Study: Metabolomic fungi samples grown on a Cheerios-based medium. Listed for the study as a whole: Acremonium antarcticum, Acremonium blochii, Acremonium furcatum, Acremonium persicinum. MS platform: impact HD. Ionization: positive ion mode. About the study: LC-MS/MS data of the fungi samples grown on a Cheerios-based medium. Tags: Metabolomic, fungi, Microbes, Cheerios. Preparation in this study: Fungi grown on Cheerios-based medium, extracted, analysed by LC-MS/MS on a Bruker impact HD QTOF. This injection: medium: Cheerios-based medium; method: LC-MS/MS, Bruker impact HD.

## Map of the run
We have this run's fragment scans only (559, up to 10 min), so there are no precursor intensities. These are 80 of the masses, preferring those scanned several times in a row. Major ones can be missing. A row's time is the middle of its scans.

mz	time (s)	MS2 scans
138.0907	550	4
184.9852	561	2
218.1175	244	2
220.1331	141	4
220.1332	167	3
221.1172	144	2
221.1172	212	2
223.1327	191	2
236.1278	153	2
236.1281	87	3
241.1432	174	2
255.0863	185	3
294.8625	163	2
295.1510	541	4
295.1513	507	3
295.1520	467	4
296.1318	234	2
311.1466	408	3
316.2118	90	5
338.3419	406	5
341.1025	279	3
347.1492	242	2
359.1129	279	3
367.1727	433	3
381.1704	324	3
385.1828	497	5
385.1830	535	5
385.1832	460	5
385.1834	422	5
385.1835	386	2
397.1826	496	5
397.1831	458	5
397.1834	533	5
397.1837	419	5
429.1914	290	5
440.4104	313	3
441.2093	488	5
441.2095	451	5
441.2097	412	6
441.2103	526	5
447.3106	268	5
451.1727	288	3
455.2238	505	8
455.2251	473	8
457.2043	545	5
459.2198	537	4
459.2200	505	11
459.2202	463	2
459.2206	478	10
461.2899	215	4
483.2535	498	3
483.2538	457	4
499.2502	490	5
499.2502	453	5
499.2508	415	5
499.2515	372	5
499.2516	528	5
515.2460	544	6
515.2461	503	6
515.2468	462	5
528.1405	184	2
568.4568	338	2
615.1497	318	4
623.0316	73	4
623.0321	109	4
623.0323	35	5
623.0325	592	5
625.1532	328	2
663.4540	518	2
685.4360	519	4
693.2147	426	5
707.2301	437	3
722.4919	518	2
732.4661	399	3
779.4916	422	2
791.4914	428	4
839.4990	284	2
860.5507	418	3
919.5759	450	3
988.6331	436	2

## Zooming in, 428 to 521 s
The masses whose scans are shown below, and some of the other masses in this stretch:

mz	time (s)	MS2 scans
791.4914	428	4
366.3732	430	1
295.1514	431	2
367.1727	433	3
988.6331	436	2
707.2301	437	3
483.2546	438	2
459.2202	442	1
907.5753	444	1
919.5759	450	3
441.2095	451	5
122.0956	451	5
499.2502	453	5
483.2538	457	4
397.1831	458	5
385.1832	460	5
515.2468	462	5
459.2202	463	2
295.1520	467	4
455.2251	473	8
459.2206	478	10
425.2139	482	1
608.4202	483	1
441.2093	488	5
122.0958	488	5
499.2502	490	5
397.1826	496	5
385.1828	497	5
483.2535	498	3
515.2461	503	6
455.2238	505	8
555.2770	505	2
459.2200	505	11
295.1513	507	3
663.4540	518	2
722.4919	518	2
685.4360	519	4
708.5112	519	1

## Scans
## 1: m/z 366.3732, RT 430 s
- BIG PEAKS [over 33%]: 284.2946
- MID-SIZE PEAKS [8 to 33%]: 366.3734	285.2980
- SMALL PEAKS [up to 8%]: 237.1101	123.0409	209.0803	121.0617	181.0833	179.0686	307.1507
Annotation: Tentatively N-cyclohexyloctadecanamide, CCCCCCCCCCCCCCCCCC(=O)NC1CCCCC1 or a related isomer (C24H47NO, [M+H]+). This scan alone may not settle the call.
Peak assignments: 284.2946: C18H38NO+ (C6H10 lost); 366.3734: C24H48NO+ precursor

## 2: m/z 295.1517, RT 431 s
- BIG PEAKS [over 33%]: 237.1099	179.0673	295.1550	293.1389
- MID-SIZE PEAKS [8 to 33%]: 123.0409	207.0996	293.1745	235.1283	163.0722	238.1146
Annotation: Tentative composition C14H24NaO5+.
Structure candidates for C14H24O5 [M+Na]+, most likely first: 1,2-bis[(4S)-2,2-dimethyl-1,3-dioxolan-4-yl]but-3-en-2-ol, C=CC(O)(CC1COC(C)(C)O1)C1COC(C)(C)O1: 0.16; not listed: 0.84
Peak assignments: 163.0722: C8H12NaO2+ (C6H12O3 lost); 179.0673: C8H12NaO3+ (C6H12O2 lost); 235.1283: C12H20NaO3+ (C2H4O2 lost)

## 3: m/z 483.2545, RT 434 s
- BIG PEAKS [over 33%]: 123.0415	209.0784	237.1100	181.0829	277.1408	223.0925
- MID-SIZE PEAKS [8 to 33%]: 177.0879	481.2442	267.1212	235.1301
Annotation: Tentative composition C23H40NaO9+. This scan alone may not settle the call.
Peak assignments: 177.0879: C9H14NaO2+; 181.0829: C8H14NaO3+; 223.0925: C10H16NaO4+; 235.1301: C12H20NaO3+; 277.1408: C14H22NaO4+

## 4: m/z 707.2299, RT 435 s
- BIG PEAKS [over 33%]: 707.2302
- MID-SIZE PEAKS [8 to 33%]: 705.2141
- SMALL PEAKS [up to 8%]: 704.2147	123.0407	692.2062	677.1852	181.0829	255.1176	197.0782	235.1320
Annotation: No confident match or formula.

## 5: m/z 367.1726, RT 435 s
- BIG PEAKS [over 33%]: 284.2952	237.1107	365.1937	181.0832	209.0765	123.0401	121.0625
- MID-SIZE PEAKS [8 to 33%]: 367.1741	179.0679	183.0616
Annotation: Tentative composition C19H27O7+. This scan alone may not settle the call. Some main peaks are unassigned, so the spectrum may be mixed.

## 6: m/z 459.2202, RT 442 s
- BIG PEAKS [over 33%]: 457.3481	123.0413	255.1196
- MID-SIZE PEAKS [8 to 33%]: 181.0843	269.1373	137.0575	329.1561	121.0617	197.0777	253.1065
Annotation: Tentative composition C20H36NaO10+. Another ion of the same compound would help confirm this.
Peak assignments: 121.0617: C6H10NaO+; 197.0777: C8H14NaO4+; 255.1196: C11H20NaO5+

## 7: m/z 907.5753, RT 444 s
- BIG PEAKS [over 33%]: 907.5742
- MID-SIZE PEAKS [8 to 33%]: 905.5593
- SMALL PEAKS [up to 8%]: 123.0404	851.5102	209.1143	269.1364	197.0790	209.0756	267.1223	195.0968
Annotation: C48H84NaO14+; most likely C48H84O14 as [M+Na]+. No structure assigned.
Structure candidates for C48H84O14 [M+Na]+, most likely first: Alborixin, CCC1OC(C2(C)CC(C)C(O)(C3(C)CCC(C(O)C4(O)OC(CC5(O)OC(C(C)C(O)CC6OC(C(C)C(=O)O)C(C)CC6C)CCC5C)C(C)CC4C)O3)O2)CCC1(C)O: 0.38; CCC1OC(C2(C)CC(C)C(O)(C3(C)CCC(C(OC)C4(O)OC(CC5(O)OC(C(C)C(O)CC6CCC(C)C(C(C)C(=O)O)O6)CCC5C)C(C)CC4C)O3)O2)CCC1(C)O: 0.19; not listed: 0.43
Peak assignments: 209.1143: C10H18NaO3+; 267.1223: C14H19O5+; 851.5102: C44H76NaO14+ (C4H8 lost); 907.5742: C48H84NaO14+ precursor

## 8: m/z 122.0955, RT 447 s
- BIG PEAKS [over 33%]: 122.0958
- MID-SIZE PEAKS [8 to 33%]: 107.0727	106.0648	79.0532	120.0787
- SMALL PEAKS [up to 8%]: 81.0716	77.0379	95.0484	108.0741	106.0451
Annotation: Tentative composition C8H12N+. This scan alone may not settle the call.
Peak assignments: 77.0379: C6H5+ (C2H7N lost); 79.0532: C6H7+ (C2H5N lost); 106.0648: C7H8N+ (CH4 lost); 122.0958: C8H12N+ precursor

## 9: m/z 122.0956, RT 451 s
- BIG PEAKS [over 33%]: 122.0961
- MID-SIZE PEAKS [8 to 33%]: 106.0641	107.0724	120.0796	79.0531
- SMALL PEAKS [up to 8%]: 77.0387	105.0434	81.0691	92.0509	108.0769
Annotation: C8H12N+; most likely C8H11N as [M+H]+. No structure assigned.
Structure candidates for C8H11N [M+H]+, most likely first: 2,4,6-Trimethylpyridine, Cc1cc(C)nc(C)c1: 0.21; 3,5-Xylidine, Cc1cc(C)cc(N)c1: 0.04; 2,3-Xylidine, Cc1cccc(N)c1C: 0.03; 2,4-Dimethylaniline, Cc1ccc(N)c(C)c1: 0.03; not listed: 0.69
Peak assignments: 77.0387: C6H5+ (C2H7N lost); 79.0531: C6H7+ (C2H5N lost); 81.0691: C6H9+ (C2H3N lost); 106.0641: C7H8N+ (CH4 lost); 122.0961: C8H12N+ precursor

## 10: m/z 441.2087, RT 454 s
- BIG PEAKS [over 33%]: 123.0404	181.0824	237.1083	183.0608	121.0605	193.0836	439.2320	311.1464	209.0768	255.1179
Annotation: C20H34NaO9+; most likely C20H34O9 as [M+Na]+. No structure assigned. This scan alone may not settle the call.
Peak assignments: 181.0824: C8H14NaO3+; 193.0836: C9H14NaO3+; 255.1179: C11H20NaO5+ (C9H14O4 lost)

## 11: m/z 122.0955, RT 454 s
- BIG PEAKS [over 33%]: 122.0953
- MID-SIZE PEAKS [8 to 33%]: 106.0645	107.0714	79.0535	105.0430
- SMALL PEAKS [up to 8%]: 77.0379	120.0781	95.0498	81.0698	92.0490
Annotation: Ion formula C8H12N+; adduct and structure open.
Peak assignments: 77.0379: C6H5+ (C2H7N lost); 79.0535: C6H7+ (C2H5N lost); 81.0698: C6H9+ (C2H3N lost); 92.0490: C6H6N+ (C2H6 lost); 106.0645: C7H8N+ (CH4 lost); 122.0953: C8H12N+ precursor

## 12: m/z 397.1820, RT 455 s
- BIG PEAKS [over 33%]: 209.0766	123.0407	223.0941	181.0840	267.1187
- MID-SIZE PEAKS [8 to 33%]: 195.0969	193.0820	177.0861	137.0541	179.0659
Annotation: C18H30NaO8+; most likely C18H30O8 as [M+Na]+. No structure assigned. This scan alone may not settle the call.
Peak assignments: 181.0840: C8H14NaO3+; 193.0820: C9H14NaO3+; 267.1187: C12H20NaO5+ (C6H10O3 lost)

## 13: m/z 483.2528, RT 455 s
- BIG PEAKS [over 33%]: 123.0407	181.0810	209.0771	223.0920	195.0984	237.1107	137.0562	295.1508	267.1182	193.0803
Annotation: Tentative composition C23H40NaO9+. This scan alone may not settle the call.
Peak assignments: 195.0984: C9H16NaO3+; 223.0920: C10H16NaO4+; 267.1182: C12H20NaO5+; 295.1508: C14H24NaO5+ (C9H16O4 lost)

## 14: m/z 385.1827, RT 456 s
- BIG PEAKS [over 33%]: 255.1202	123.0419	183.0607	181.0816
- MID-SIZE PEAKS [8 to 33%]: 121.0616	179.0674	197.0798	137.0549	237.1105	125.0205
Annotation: Tentative composition C17H30NaO8+.
Peak assignments: 121.0616: C6H10NaO+; 125.0205: C4H6NaO3+; 179.0674: C8H12NaO3+; 181.0816: C8H14NaO3+; 197.0798: C10H13O4+

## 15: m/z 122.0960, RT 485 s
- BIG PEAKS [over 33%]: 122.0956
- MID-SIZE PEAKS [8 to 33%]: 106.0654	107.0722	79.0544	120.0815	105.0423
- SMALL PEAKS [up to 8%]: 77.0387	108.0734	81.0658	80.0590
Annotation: Ion formula C8H12N+; adduct and structure open.
Peak assignments: 77.0387: C6H5+ (C2H7N lost); 79.0544: C6H7+ (C2H5N lost); 106.0654: C7H8N+ (CH4 lost); 122.0956: C8H12N+ precursor

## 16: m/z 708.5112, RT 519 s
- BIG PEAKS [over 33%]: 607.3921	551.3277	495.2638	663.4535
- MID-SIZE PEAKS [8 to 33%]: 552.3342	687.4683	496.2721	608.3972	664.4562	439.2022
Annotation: Mass differences fit C2H7N to 663.4535.

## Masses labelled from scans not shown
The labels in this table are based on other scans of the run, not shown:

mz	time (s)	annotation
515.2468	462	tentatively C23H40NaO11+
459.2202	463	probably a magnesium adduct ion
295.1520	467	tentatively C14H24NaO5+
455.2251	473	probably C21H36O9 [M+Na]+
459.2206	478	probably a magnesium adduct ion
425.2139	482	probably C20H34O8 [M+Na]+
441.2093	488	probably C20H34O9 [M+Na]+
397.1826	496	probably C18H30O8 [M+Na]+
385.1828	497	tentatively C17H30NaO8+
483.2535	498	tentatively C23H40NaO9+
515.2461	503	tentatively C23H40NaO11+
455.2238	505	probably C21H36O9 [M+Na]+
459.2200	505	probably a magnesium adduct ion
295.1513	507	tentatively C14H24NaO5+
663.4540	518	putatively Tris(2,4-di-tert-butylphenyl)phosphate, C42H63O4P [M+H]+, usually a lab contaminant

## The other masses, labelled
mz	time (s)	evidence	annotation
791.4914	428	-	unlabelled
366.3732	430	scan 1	tentatively N-cyclohexyloctadecanamide or an isomer, C24H47NO [M+H]+, usually a lab contaminant
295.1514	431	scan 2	tentatively C14H24NaO5+
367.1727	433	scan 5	tentatively C19H27O7+ (the spectrum may be mixed)
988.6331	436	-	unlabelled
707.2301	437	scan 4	unlabelled
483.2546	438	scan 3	tentatively C23H40NaO9+
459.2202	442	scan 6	tentatively C20H36NaO10+
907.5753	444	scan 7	probably C48H84O14 [M+Na]+
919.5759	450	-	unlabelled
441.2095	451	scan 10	probably C20H34O9 [M+Na]+
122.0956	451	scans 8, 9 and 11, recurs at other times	probably C8H11N [M+H]+ (perhaps background, or a peak's tail)
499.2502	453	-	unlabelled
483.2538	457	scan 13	tentatively C23H40NaO9+
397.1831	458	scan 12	probably C18H30O8 [M+Na]+
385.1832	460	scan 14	tentatively C17H30NaO8+
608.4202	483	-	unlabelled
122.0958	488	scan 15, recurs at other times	C8H12N+ (perhaps background, or a peak's tail)
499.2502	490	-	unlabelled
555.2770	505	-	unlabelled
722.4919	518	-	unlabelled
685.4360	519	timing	probably [M+Na]+ of the molecule that gives 663.4540 (putatively Tris(2,4-di-tert-butylphenyl)phosphate), usually a lab contaminant
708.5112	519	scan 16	unlabelled

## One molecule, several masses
- At 518 s, 2 masses probably come from one molecule, putatively Tris(2,4-di-tert-butylphenyl)phosphate (C42H63O4P), usually a lab contaminant: 663.4540 [M+H]+ and 685.4360 [M+Na]+.